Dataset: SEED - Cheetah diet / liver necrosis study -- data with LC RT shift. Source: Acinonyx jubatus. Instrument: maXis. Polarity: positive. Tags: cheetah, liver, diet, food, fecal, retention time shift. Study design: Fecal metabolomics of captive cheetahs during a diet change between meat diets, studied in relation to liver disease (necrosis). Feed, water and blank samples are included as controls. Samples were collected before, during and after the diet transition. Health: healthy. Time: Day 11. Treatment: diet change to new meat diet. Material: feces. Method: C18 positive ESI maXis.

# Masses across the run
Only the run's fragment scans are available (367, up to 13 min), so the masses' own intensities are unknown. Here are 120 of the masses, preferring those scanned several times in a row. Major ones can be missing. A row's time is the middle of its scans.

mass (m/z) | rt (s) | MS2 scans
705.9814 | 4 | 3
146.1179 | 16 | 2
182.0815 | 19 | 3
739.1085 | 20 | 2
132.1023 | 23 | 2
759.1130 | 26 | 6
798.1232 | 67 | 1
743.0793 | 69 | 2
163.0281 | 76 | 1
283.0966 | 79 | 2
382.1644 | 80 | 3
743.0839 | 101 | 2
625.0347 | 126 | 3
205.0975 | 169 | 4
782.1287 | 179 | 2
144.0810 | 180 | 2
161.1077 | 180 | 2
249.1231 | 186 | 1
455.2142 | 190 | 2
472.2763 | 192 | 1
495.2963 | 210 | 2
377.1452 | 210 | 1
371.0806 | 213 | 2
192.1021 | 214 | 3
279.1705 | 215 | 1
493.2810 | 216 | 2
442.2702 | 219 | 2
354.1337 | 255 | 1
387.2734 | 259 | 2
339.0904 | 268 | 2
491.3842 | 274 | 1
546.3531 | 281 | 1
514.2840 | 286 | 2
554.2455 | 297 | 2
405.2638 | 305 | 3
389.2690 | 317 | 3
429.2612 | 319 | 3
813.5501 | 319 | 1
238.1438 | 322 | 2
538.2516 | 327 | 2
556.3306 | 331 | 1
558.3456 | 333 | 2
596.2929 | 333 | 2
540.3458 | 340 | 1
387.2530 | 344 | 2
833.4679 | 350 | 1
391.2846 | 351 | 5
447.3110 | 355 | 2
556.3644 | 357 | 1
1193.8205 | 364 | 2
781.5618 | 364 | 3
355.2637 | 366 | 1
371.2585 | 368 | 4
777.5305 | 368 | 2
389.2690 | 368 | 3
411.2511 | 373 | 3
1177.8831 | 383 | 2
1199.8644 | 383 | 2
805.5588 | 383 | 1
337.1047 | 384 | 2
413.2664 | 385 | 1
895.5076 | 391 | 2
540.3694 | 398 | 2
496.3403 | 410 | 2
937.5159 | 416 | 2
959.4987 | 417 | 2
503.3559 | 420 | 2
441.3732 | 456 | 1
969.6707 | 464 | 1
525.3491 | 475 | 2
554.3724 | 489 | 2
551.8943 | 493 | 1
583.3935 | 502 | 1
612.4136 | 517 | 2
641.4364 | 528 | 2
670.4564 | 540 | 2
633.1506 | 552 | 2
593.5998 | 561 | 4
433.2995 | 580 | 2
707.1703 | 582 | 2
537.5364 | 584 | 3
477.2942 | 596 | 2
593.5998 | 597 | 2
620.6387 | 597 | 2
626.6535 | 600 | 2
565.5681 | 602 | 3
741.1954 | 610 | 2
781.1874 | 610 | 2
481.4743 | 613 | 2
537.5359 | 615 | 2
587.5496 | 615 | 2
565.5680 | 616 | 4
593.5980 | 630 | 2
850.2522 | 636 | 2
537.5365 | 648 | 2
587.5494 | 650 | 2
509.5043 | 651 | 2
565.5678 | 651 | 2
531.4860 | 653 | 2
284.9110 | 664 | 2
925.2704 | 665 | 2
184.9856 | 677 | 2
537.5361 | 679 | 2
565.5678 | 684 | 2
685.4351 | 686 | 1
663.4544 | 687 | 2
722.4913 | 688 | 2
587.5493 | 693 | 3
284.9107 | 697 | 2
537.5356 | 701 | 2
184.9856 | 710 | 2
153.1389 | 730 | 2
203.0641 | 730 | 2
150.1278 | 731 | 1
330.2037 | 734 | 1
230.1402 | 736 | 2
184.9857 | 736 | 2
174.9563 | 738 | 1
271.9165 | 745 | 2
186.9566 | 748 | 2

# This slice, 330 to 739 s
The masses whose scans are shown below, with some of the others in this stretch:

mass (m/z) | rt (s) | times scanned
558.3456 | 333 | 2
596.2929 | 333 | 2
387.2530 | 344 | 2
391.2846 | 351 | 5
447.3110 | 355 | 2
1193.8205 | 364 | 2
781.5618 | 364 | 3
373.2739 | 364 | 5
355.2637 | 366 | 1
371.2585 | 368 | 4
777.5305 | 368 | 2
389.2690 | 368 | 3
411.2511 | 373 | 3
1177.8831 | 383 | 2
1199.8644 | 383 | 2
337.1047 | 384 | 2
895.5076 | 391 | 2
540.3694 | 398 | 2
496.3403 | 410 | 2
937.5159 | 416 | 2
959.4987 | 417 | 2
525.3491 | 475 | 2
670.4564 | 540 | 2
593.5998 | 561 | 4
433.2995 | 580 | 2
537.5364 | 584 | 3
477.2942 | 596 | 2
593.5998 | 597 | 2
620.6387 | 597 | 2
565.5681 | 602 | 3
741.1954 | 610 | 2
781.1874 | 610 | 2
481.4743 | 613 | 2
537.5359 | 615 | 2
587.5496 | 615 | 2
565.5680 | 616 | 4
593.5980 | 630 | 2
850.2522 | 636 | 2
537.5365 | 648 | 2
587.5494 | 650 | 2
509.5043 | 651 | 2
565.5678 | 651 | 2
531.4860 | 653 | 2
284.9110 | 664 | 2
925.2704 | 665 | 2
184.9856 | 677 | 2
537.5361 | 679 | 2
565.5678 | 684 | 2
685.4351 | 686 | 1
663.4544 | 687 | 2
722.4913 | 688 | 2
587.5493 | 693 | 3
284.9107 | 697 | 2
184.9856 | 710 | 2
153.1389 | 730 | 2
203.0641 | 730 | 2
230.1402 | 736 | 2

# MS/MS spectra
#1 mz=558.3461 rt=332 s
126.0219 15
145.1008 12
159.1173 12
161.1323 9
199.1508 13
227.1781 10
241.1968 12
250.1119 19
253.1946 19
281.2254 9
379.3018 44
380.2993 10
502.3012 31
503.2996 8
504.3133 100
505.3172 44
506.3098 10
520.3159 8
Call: Level 3: related to the [M+H]+ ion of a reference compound, CC(CCC(O)C(C)C(=O)NCCS(=O)(=O)O)C1CCC2C3C(O)CC4CC(O)CCC4(C)C3CC(O)C12C, with -O (-15.9949 Da). So [M+H]+ of C29H51NO7S. Treat the relationship as a lead only.
Peak formulas, by exact mass:
m/z 126.0219 C2H8NO3S+
m/z 145.1008 C11H13+
m/z 159.1173 C12H15+
m/z 161.1323 C12H17+
m/z 250.1119 C10H20NO4S+
m/z 253.1946 C19H25+
m/z 379.3018 C27H39O+
m/z 380.2993 C23H42NOS+ (C6H10O6 lost)

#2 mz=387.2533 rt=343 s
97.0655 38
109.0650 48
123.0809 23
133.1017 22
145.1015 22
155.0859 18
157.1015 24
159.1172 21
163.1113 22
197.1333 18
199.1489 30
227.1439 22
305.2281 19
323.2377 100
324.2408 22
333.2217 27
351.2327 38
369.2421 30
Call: Ion formula C24H35O4+; adduct and structure open. Estimated probability 1.00.
Peak formulas, by exact mass:
m/z 97.0655 C6H9O+
m/z 109.0650 C7H9O+
m/z 123.0809 C8H11O+
m/z 133.1017 C10H13+
m/z 145.1015 C11H13+
m/z 155.0859 C12H11+
m/z 157.1015 C12H13+
m/z 159.1172 C12H15+
m/z 163.1113 C11H15O+
m/z 197.1333 C15H17+ (C9H18O4 lost)
m/z 199.1489 C15H19+ (C9H16O4 lost)
m/z 227.1439 C16H19O+ (C8H16O3 lost)
m/z 305.2281 C23H29+
m/z 323.2377 C23H31O+ (CH2O2 + H2O lost)
m/z 333.2217 C24H29O+ (3 H2O lost)
m/z 351.2327 C24H31O2+ (2 H2O lost)
m/z 369.2421 C24H33O3+ (H2O lost)

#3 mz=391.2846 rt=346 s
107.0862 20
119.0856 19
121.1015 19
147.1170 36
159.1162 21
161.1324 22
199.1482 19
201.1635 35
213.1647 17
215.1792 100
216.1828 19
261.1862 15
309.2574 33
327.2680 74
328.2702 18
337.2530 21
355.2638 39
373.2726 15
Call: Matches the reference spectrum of 12-Ketolithocholic acid. Formula C24H38O4, ion [M+H]+, structure CC(CCC(=O)O)C1CCC2C3CCC4CC(O)CCC4(C)C3CC(=O)C12C.
Peak formulas, by exact mass:
m/z 107.0862 C8H11+
m/z 119.0856 C9H11+
m/z 121.1015 C9H13+
m/z 147.1170 C11H15+
m/z 159.1162 C12H15+
m/z 161.1324 C12H17+
m/z 199.1482 C15H19+ (C9H20O4 lost)
m/z 201.1635 C15H21+ (C9H18O4 lost)
m/z 213.1647 C16H21+ (C8H18O4 lost)
m/z 215.1792 C16H23+ (C8H16O4 lost)
m/z 261.1862 C17H25O2+ (C7H14O2 lost)
m/z 309.2574 C23H33+
m/z 327.2680 C23H35O+ (CH2O2 + H2O lost)
m/z 337.2530 C24H33O+ (3 H2O lost)
m/z 355.2638 C24H35O2+ (2 H2O lost)

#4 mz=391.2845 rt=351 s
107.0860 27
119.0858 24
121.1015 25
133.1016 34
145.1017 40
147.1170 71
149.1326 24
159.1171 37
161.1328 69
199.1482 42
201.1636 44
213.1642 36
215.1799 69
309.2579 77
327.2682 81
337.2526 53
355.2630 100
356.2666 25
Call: 12-Ketolithocholic acid, C24H38O4, [M+H]+, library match (level 2). SMILES CC(CCC(=O)O)C1CCC2C3CCC4CC(O)CCC4(C)C3CC(=O)C12C.
Peak formulas, by exact mass:
m/z 107.0860 C8H11+
m/z 119.0858 C9H11+
m/z 121.1015 C9H13+
m/z 133.1016 C10H13+
m/z 145.1017 C11H13+
m/z 147.1170 C11H15+
m/z 149.1326 C11H17+
m/z 159.1171 C12H15+
m/z 161.1328 C12H17+
m/z 199.1482 C15H19+ (C9H20O4 lost)
m/z 201.1636 C15H21+ (C9H18O4 lost)
m/z 213.1642 C16H21+ (C8H18O4 lost)
m/z 215.1799 C16H23+ (C8H16O4 lost)
m/z 309.2579 C23H33+
m/z 327.2682 C23H35O+ (CH2O2 + H2O lost)
m/z 337.2526 C24H33O+ (3 H2O lost)
m/z 355.2630 C24H35O2+ (2 H2O lost)

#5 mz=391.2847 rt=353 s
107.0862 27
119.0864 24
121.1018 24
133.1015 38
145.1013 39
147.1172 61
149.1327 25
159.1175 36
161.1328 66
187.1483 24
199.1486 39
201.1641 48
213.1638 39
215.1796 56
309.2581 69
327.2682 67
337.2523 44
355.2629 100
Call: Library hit: 12-Ketolithocholic acid; C24H38O4; [M+H]+; CC12CCC(O)CC1CCC1C2CC(=O)C2(C)C(C(C)CCC(=O)O)CCC12.
Peak formulas, by exact mass:
m/z 107.0862 C8H11+
m/z 119.0864 C9H11+
m/z 121.1018 C9H13+
m/z 133.1015 C10H13+
m/z 145.1013 C11H13+
m/z 147.1172 C11H15+
m/z 149.1327 C11H17+
m/z 159.1175 C12H15+
m/z 161.1328 C12H17+
m/z 187.1483 C14H19+
m/z 199.1486 C15H19+ (C9H20O4 lost)
m/z 201.1641 C15H21+ (C9H18O4 lost)
m/z 213.1638 C16H21+ (C8H18O4 lost)
m/z 215.1796 C16H23+ (C8H16O4 lost)
m/z 309.2581 C23H33+
m/z 327.2682 C23H35O+ (CH2O2 + H2O lost)
m/z 337.2523 C24H33O+ (3 H2O lost)
m/z 355.2629 C24H35O2+ (2 H2O lost)

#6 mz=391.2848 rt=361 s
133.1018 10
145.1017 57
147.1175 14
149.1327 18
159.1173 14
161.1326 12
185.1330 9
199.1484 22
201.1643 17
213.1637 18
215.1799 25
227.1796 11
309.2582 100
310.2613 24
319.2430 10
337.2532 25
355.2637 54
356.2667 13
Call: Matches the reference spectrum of 12-Ketolithocholic acid. Formula C24H38O4, ion [M+H]+, structure CC(CCC(=O)O)C1CCC2C3CCC4CC(O)CCC4(C)C3CC(=O)C12C.
Peak formulas, by exact mass:
m/z 133.1018 C10H13+
m/z 145.1017 C11H13+
m/z 147.1175 C11H15+
m/z 149.1327 C11H17+
m/z 159.1173 C12H15+
m/z 161.1326 C12H17+
m/z 185.1330 C14H17+
m/z 199.1484 C15H19+ (C9H20O4 lost)
m/z 201.1643 C15H21+ (C9H18O4 lost)
m/z 213.1637 C16H21+ (C8H18O4 lost)
m/z 215.1799 C16H23+ (C8H16O4 lost)
m/z 227.1796 C17H23+ (C7H16O4 lost)
m/z 309.2582 C23H33+
m/z 319.2430 C24H31+
m/z 337.2532 C24H33O+ (3 H2O lost)
m/z 355.2637 C24H35O2+ (2 H2O lost)

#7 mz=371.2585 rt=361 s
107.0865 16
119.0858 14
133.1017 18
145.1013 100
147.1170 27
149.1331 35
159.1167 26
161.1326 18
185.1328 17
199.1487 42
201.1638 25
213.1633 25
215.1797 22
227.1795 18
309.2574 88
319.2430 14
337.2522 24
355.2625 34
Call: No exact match. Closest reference: 12-Ketolithocholic acid, CC(CCC(=O)O)C1CCC2C3CCC4CC(O)CCC4(C)C3CC(=O)C12C ([M+H-2H2O]+ 355.2632), shifted by +15.9949 (+O). That gives C24H35O3+. Most simply an extra oxygen (hydroxylated or oxidized form), position undetermined. The formula is firmer than the structure.
Peak formulas, by exact mass:
m/z 107.0865 C8H11+
m/z 119.0858 C9H11+
m/z 133.1017 C10H13+
m/z 145.1013 C11H13+
m/z 147.1170 C11H15+
m/z 149.1331 C11H17+
m/z 159.1167 C12H15+
m/z 161.1326 C12H17+
m/z 185.1328 C14H17+ (C10H18O3 lost)
m/z 199.1487 C15H19+ (C9H16O3 lost)
m/z 201.1638 C15H21+ (C9H14O3 lost)
m/z 213.1633 C16H21+ (C8H14O3 lost)
m/z 215.1797 C16H23+ (C8H12O3 lost)
m/z 227.1795 C17H23+ (C7H12O3 lost)
m/z 309.2574 C23H33+ (CH2O3 lost)

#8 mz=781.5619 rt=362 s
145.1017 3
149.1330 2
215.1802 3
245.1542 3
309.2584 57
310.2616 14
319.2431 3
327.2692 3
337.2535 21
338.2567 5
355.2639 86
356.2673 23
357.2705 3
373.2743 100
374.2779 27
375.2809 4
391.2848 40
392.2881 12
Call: Ion formula C48H77O8+; adduct and structure open. Estimated probability 1.00. Class: Steroids and steroid derivatives.
Peak formulas, by exact mass:
m/z 309.2584 C23H33+
m/z 337.2535 C24H33O+
m/z 355.2639 C24H35O2+
m/z 373.2743 C24H37O3+
m/z 391.2848 C24H39O4+

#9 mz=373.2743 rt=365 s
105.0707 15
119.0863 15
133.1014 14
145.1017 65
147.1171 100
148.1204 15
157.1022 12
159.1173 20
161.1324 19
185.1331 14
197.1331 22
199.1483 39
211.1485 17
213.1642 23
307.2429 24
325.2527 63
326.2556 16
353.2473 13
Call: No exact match. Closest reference: 3-alpha-7-beta-12-keto, CC(CCC(=O)O)C1CCC2C3C(O)CC4CC(O)CCC4(C)C3CC(=O)C12C ([M+H-H2O]+ 389.2686), shifted by -15.9949 (-O). That gives C24H37O3+. The formula is firmer than the structure.
Peak formulas, by exact mass:
m/z 105.0707 C8H9+
m/z 119.0863 C9H11+
m/z 133.1014 C10H13+
m/z 145.1017 C11H13+
m/z 147.1171 C11H15+
m/z 157.1022 C12H13+
m/z 159.1173 C12H15+
m/z 161.1324 C12H17+
m/z 185.1331 C14H17+ (C10H20O3 lost)
m/z 197.1331 C15H17+ (C9H20O3 lost)
m/z 199.1483 C15H19+ (C9H18O3 lost)
m/z 211.1485 C16H19+ (C8H18O3 lost)
m/z 213.1642 C16H21+ (C8H16O3 lost)
m/z 307.2429 C23H31+
m/z 325.2527 C23H33O+ (CH4O2 lost)

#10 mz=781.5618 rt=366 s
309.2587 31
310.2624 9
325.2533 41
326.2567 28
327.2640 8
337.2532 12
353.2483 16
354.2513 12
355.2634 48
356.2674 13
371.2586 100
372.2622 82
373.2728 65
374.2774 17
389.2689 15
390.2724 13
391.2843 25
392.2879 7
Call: Ion formula C48H77O8+; adduct and structure open. Estimated probability 0.95. Class: Steroids and steroid derivatives.
Peak formulas, by exact mass:
m/z 309.2587 C23H33+
m/z 325.2533 C23H33O+
m/z 337.2532 C24H33O+
m/z 353.2483 C24H33O2+
m/z 355.2634 C24H35O2+
m/z 371.2586 C24H35O3+
m/z 389.2689 C24H37O4+
m/z 391.2843 C24H39O4+

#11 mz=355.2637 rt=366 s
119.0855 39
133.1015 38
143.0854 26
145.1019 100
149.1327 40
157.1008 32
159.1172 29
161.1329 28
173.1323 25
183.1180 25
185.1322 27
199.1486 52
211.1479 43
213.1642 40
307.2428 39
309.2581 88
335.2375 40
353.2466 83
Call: Ion formula C24H35O2+; adduct and structure open. Possibly formed in the source. Estimated probability 1.00.
Peak formulas, by exact mass:
m/z 119.0855 C9H11+
m/z 133.1015 C10H13+
m/z 143.0854 C11H11+
m/z 145.1019 C11H13+
m/z 149.1327 C11H17+
m/z 157.1008 C12H13+ (C12H22O2 lost)
m/z 159.1172 C12H15+ (C12H20O2 lost)
m/z 161.1329 C12H17+ (C12H18O2 lost)
m/z 173.1323 C13H17+ (C11H18O2 lost)
m/z 183.1180 C14H15+ (C10H20O2 lost)
m/z 185.1322 C14H17+ (C10H18O2 lost)
m/z 199.1486 C15H19+ (C9H16O2 lost)
m/z 211.1479 C16H19+ (C8H16O2 lost)
m/z 213.1642 C16H21+ (C8H14O2 lost)
m/z 307.2428 C23H31+ (CH4O2 lost)
m/z 309.2581 C23H33+ (CH2O2 lost)

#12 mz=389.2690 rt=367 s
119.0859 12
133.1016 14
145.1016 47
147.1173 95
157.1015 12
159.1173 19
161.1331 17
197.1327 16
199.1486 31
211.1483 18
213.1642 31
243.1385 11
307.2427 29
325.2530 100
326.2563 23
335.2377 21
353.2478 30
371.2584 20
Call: Ion formula C24H37O4+; adduct and structure open. Estimated probability 1.00.
Peak formulas, by exact mass:
m/z 119.0859 C9H11+
m/z 133.1016 C10H13+
m/z 145.1016 C11H13+
m/z 147.1173 C11H15+
m/z 157.1015 C12H13+
m/z 159.1173 C12H15+
m/z 161.1331 C12H17+
m/z 197.1327 C15H17+ (C9H20O4 lost)
m/z 199.1486 C15H19+ (C9H18O4 lost)
m/z 211.1483 C16H19+ (C8H18O4 lost)
m/z 213.1642 C16H21+ (C8H16O4 lost)
m/z 243.1385 C16H19O2+ (C8H18O2 lost)
m/z 307.2427 C23H31+
m/z 325.2530 C23H33O+ (CH2O2 + H2O lost)
m/z 335.2377 C24H31O+ (3 H2O lost)
m/z 353.2478 C24H33O2+ (2 H2O lost)
m/z 371.2584 C24H35O3+ (H2O lost)

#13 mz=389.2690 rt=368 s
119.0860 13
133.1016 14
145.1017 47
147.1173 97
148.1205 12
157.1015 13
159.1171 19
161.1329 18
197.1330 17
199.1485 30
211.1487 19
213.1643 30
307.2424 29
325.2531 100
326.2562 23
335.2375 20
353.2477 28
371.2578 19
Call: Ion formula C24H37O4+; adduct and structure open. Estimated probability 1.00.
Peak formulas, by exact mass:
m/z 119.0860 C9H11+
m/z 133.1016 C10H13+
m/z 145.1017 C11H13+
m/z 147.1173 C11H15+
m/z 157.1015 C12H13+
m/z 159.1171 C12H15+
m/z 161.1329 C12H17+
m/z 197.1330 C15H17+ (C9H20O4 lost)
m/z 199.1485 C15H19+ (C9H18O4 lost)
m/z 211.1487 C16H19+ (C8H18O4 lost)
m/z 213.1643 C16H21+ (C8H16O4 lost)
m/z 307.2424 C23H31+
m/z 325.2531 C23H33O+ (CH2O2 + H2O lost)
m/z 335.2375 C24H31O+ (3 H2O lost)
m/z 353.2477 C24H33O2+ (2 H2O lost)
m/z 371.2578 C24H35O3+ (H2O lost)

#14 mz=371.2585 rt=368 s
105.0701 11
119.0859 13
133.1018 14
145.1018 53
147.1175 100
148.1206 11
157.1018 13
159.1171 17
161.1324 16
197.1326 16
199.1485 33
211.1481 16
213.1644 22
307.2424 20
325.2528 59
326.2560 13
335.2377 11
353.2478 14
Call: Ion formula C24H35O3+; adduct and structure open. Estimated probability 1.00. Class: Steroids and steroid derivatives.
Peak formulas, by exact mass:
m/z 105.0701 C8H9+
m/z 119.0859 C9H11+
m/z 133.1018 C10H13+
m/z 145.1018 C11H13+
m/z 147.1175 C11H15+
m/z 157.1018 C12H13+
m/z 159.1171 C12H15+
m/z 161.1324 C12H17+
m/z 197.1326 C15H17+ (C9H18O3 lost)
m/z 199.1485 C15H19+ (C9H16O3 lost)
m/z 211.1481 C16H19+ (C8H16O3 lost)
m/z 213.1644 C16H21+ (C8H14O3 lost)
m/z 307.2424 C23H31+ (CH2O2 + H2O lost)
m/z 325.2528 C23H33O+ (CH2O2 lost)
m/z 335.2377 C24H31O+ (2 H2O lost)
m/z 353.2478 C24H33O2+ (H2O lost)

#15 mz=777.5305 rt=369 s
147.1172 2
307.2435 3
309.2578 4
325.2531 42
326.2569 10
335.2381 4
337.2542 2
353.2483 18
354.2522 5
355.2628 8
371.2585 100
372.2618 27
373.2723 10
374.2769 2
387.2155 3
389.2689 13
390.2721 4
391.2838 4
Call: Ion formula C48H73O8+; adduct and structure open. Estimated probability 0.98.
Peak formulas, by exact mass:
m/z 309.2578 C23H33+
m/z 325.2531 C23H33O+
m/z 353.2483 C24H33O2+
m/z 355.2628 C24H35O2+
m/z 371.2585 C24H35O3+
m/z 389.2689 C24H37O4+

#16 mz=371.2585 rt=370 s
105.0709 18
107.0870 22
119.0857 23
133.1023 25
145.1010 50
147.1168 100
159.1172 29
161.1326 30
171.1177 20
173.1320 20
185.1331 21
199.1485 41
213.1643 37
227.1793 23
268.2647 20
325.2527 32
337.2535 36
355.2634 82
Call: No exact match. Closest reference: 3a,4b,7a-trihydroxy-5b-cholanoic acid, CC(CCC(=O)O)C1CCC2C3C(O)CC4C(O)C(O)CCC4(C)C3CCC12C ([M+H-2H2O]+ 373.2737), shifted by -2.0157 (-H2). Ion formula C24H35O3+. Treat the relationship as a lead only.
Peak formulas, by exact mass:
m/z 105.0709 C8H9+
m/z 119.0857 C9H11+
m/z 133.1023 C10H13+
m/z 145.1010 C11H13+
m/z 147.1168 C11H15+
m/z 159.1172 C12H15+
m/z 161.1326 C12H17+
m/z 171.1177 C13H15+
m/z 173.1320 C13H17+ (C11H18O3 lost)
m/z 185.1331 C14H17+ (C10H18O3 lost)
m/z 199.1485 C15H19+ (C9H16O3 lost)
m/z 213.1643 C16H21+ (C8H14O3 lost)
m/z 227.1793 C17H23+ (C7H12O3 lost)

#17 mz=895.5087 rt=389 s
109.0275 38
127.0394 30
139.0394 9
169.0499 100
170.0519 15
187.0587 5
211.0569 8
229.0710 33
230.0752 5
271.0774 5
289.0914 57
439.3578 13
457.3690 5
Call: Ion formula C47H75O16+; adduct and structure open. Estimated probability 0.94. Class: Prenol lipids.
Peak formulas, by exact mass:
m/z 127.0394 C6H7O3+
m/z 139.0394 C7H7O3+
m/z 169.0499 C8H9O4+
m/z 229.0710 C10H13O6+
m/z 289.0914 C12H17O8+
m/z 439.3578 C30H47O2+
m/z 457.3690 C30H49O3+

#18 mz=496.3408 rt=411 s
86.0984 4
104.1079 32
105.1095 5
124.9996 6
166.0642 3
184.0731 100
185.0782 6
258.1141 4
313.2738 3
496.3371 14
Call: Lipid: LPC 16:0 (C24H50NO7P, [M+H]+).
Peak formulas, by exact mass:
m/z 104.1079 C5H14NO+
m/z 124.9996 C2H6O4P+
m/z 184.0731 C5H15NO4P+
m/z 496.3371 precursor

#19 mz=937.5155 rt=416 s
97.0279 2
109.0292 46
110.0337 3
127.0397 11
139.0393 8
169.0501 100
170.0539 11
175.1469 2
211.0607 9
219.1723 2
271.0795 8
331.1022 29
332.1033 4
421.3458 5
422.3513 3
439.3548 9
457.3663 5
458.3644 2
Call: Ion formula C49H77O17+; adduct and structure open. Estimated probability 0.94. Class: Prenol lipids.
Peak formulas, by exact mass:
m/z 109.0292 C6H5O2+
m/z 127.0397 C6H7O3+
m/z 139.0393 C7H7O3+
m/z 169.0501 C8H9O4+
m/z 211.0607 C10H11O5+
m/z 331.1022 C14H19O9+
m/z 421.3458 C30H45O+

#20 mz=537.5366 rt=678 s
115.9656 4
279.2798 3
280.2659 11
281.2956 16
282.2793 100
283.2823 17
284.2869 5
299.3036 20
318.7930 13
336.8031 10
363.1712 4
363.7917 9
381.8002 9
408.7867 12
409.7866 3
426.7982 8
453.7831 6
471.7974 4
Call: Ion C34H69N2O2+, likely [M+H]+ of C34H68N2O2; structure open. Estimated probability 0.77.
Ranked candidates for C34H68N2O2 [M+H]+:
0.34 N-[2-(hexadecanoylamino)ethyl]hexadecanamide, CCCCCCCCCCCCCCCC(=O)NCCNC(=O)CCCCCCCCCCCCCCC
0.05 2-hexyl-N-[2-(2-hexyldecanoylamino)ethyl]decanamide, CCCCCCCCC(CCCCCC)C(=O)NCCNC(=O)C(CCCCCC)CCCCCCCC
0.61 not listed
Peak formulas, by exact mass:
m/z 281.2956 C18H37N2+
m/z 282.2793 C18H36NO+

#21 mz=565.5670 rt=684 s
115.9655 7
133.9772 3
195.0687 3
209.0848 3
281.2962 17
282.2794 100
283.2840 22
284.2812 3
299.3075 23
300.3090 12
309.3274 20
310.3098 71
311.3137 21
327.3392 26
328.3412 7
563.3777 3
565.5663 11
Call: [M+H]+ of C36H72N2O2; probably N-[2-(hexadecanoylamino)ethyl]octadecanamide, CCCCCCCCCCCCCCCCCC(=O)NCCNC(=O)CCCCCCCCCCCCCCC or a near isomer. Estimated probability 0.73.
Peak formulas, by exact mass:
m/z 281.2962 C18H37N2+
m/z 282.2794 C18H36NO+
m/z 299.3075 C18H39N2O+
m/z 309.3274 C20H41N2+
m/z 310.3098 C20H40NO+
m/z 565.5663 precursor

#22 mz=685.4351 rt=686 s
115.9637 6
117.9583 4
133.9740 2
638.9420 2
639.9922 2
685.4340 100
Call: Tentatively Tris(2,4-di-tert-butylphenyl)phosphate, CC(C)(C)c1ccc(OP(=O)(Oc2ccc(C(C)(C)C)cc2C(C)(C)C)Oc2ccc(C(C)(C)C)cc2C(C)(C)C)c(C(C)(C)C)c1 (C42H63O4P, [M+Na]+). A better scan would help confirm this. Estimated probability 0.63.
Ranked candidates for C42H63O4P [M+Na]+:
0.63 Tris(2,4-di-tert-butylphenyl)phosphate, CC(C)(C)c1ccc(OP(=O)(Oc2ccc(C(C)(C)C)cc2C(C)(C)C)Oc2ccc(C(C)(C)C)cc2C(C)(C)C)c(C(C)(C)C)c1
0.37 not listed

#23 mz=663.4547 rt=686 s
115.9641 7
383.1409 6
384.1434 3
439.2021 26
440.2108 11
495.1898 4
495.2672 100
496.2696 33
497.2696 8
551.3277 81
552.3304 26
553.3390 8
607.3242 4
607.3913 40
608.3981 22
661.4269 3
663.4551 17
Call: Elutes with scan 22, and the two masses fit one molecule, C42H63O4P, as [M+Na]+ there and [M+H]+ here. Neutral formula C42H63O4P ([M+H]+); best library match Tris(2,4-di-tert-butylphenyl)phosphate, SMILES CC(C)(C)c1ccc(OP(=O)(Oc2ccc(C(C)(C)C)cc2C(C)(C)C)Oc2ccc(C(C)(C)C)cc2C(C)(C)C)c(C(C)(C)C)c1.
Peak formulas, by exact mass:
m/z 383.1409 C22H24O4P+
m/z 440.2108 C26H33O4P+•
m/z 495.2672 C30H40O4P+ (C12H24 lost)
m/z 551.3277 C34H48O4P+ (C8H16 lost)
m/z 607.3913 C38H56O4P+ (C4H8 lost)
m/z 608.3981 C38H57O4P+•
m/z 663.4551 precursor

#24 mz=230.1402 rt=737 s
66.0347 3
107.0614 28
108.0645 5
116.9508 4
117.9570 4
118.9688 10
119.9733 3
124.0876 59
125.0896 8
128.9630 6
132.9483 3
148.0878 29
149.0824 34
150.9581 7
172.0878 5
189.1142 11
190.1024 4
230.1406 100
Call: Ion formula C12H16N5+; adduct and structure open. Estimated probability 1.00.
Peak formulas, by exact mass:
m/z 66.0347 C4H4N+ (C8H12N4 lost)
m/z 107.0614 C6H7N2+ (C6H9N3 lost)
m/z 124.0876 C6H10N3+ (C6H6N2 lost)
m/z 148.0878 C8H10N3+ (C4H6N2 lost)
m/z 149.0824 C7H9N4+ (C5H7N lost)
m/z 172.0878 C10H10N3+ (C2H6N2 lost)
m/z 189.1142 C10H13N4+ (C2H3N lost)
m/z 230.1406 precursor

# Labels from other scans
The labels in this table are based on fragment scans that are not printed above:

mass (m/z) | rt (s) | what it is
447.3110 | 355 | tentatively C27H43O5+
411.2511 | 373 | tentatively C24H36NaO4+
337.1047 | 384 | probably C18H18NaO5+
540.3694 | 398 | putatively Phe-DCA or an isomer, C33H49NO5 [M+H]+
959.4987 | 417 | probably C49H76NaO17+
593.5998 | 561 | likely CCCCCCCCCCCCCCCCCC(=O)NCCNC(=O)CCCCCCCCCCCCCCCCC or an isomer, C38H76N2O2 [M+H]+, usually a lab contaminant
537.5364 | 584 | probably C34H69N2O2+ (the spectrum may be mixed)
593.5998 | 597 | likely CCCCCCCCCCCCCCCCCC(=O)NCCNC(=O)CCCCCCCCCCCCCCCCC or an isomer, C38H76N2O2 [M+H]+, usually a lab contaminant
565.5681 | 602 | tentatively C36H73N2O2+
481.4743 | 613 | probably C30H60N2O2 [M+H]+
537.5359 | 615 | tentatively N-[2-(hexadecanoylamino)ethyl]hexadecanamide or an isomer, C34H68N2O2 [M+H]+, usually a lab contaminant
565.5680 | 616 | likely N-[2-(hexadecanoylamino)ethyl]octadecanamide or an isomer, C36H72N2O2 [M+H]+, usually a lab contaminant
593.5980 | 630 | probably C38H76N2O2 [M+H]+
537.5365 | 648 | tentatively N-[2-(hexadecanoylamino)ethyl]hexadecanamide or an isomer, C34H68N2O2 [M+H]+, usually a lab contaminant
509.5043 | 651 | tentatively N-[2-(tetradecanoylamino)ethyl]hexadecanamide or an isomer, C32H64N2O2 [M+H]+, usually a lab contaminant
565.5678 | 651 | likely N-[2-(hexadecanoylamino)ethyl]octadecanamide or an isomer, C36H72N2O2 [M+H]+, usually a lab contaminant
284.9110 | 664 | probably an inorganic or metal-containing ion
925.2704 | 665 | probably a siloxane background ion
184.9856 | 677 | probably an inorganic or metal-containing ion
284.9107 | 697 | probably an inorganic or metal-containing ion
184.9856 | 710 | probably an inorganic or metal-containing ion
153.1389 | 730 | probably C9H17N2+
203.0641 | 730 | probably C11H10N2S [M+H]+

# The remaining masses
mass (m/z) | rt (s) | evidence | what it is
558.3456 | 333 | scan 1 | probably C29H51NO7S [M+H]+
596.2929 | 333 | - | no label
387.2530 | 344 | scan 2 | C24H35O4+
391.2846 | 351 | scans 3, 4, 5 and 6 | putatively 12-Ketolithocholic acid, C24H38O4 [M+H]+
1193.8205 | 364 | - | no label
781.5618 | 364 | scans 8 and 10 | C48H77O8+
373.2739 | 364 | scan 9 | C24H37O3+
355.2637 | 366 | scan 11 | C24H35O2+
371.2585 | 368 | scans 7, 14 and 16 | C24H35O3+
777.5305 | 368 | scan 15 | C48H73O8+
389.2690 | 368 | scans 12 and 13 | C24H37O4+
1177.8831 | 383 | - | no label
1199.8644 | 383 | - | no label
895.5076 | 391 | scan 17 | C47H75O16+
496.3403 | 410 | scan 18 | LPC 16:0, C24H50NO7P [M+H]+
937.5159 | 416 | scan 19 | C49H77O17+
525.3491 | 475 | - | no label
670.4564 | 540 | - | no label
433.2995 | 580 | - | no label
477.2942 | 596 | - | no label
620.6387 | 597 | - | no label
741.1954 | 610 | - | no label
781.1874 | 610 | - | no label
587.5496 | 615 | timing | probably [M+Na]+ of the molecule that gives 565.5680 (likely N-[2-(hexadecanoylamino)ethyl]octadecanamide or an isomer), usually a lab contaminant
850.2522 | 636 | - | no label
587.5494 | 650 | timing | probably [M+Na]+ of the molecule that gives 565.5678 (likely N-[2-(hexadecanoylamino)ethyl]octadecanamide or an isomer), usually a lab contaminant
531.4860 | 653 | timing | probably [M+Na]+ of the molecule that gives 509.5043 (C32H64N2O2), usually a lab contaminant
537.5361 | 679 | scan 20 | probably C34H68N2O2 [M+H]+
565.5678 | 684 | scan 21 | likely N-[2-(hexadecanoylamino)ethyl]octadecanamide or an isomer, C36H72N2O2 [M+H]+, usually a lab contaminant
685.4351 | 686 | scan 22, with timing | probably [M+Na]+ of the molecule that gives 663.4544 (putatively Tris(2,4-di-tert-butylphenyl)phosphate), usually a lab contaminant
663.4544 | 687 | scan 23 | putatively Tris(2,4-di-tert-butylphenyl)phosphate, C42H63O4P [M+H]+, usually a lab contaminant
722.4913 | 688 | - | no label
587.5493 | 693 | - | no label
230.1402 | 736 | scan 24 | C12H16N5+

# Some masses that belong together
- At 616 s, 2 masses probably come from one molecule, likely N-[2-(hexadecanoylamino)ethyl]octadecanamide or an isomer (C36H72N2O2), usually a lab contaminant: 565.5680 [M+H]+ and 587.5496 [M+Na]+.
- At 651 s, 2 masses probably come from one molecule, tentatively N-[2-(tetradecanoylamino)ethyl]hexadecanamide or an isomer (C32H64N2O2), usually a lab contaminant: 509.5043 [M+H]+ and 531.4860 [M+Na]+.
- At 651 s, 2 masses probably come from one molecule, likely N-[2-(hexadecanoylamino)ethyl]octadecanamide or an isomer (C36H72N2O2), usually a lab contaminant: 565.5678 [M+H]+ and 587.5494 [M+Na]+.
- At 687 s, 2 masses probably come from one molecule, putatively Tris(2,4-di-tert-butylphenyl)phosphate (C42H63O4P), usually a lab contaminant: 663.4544 [M+H]+ and 685.4351 [M+Na]+.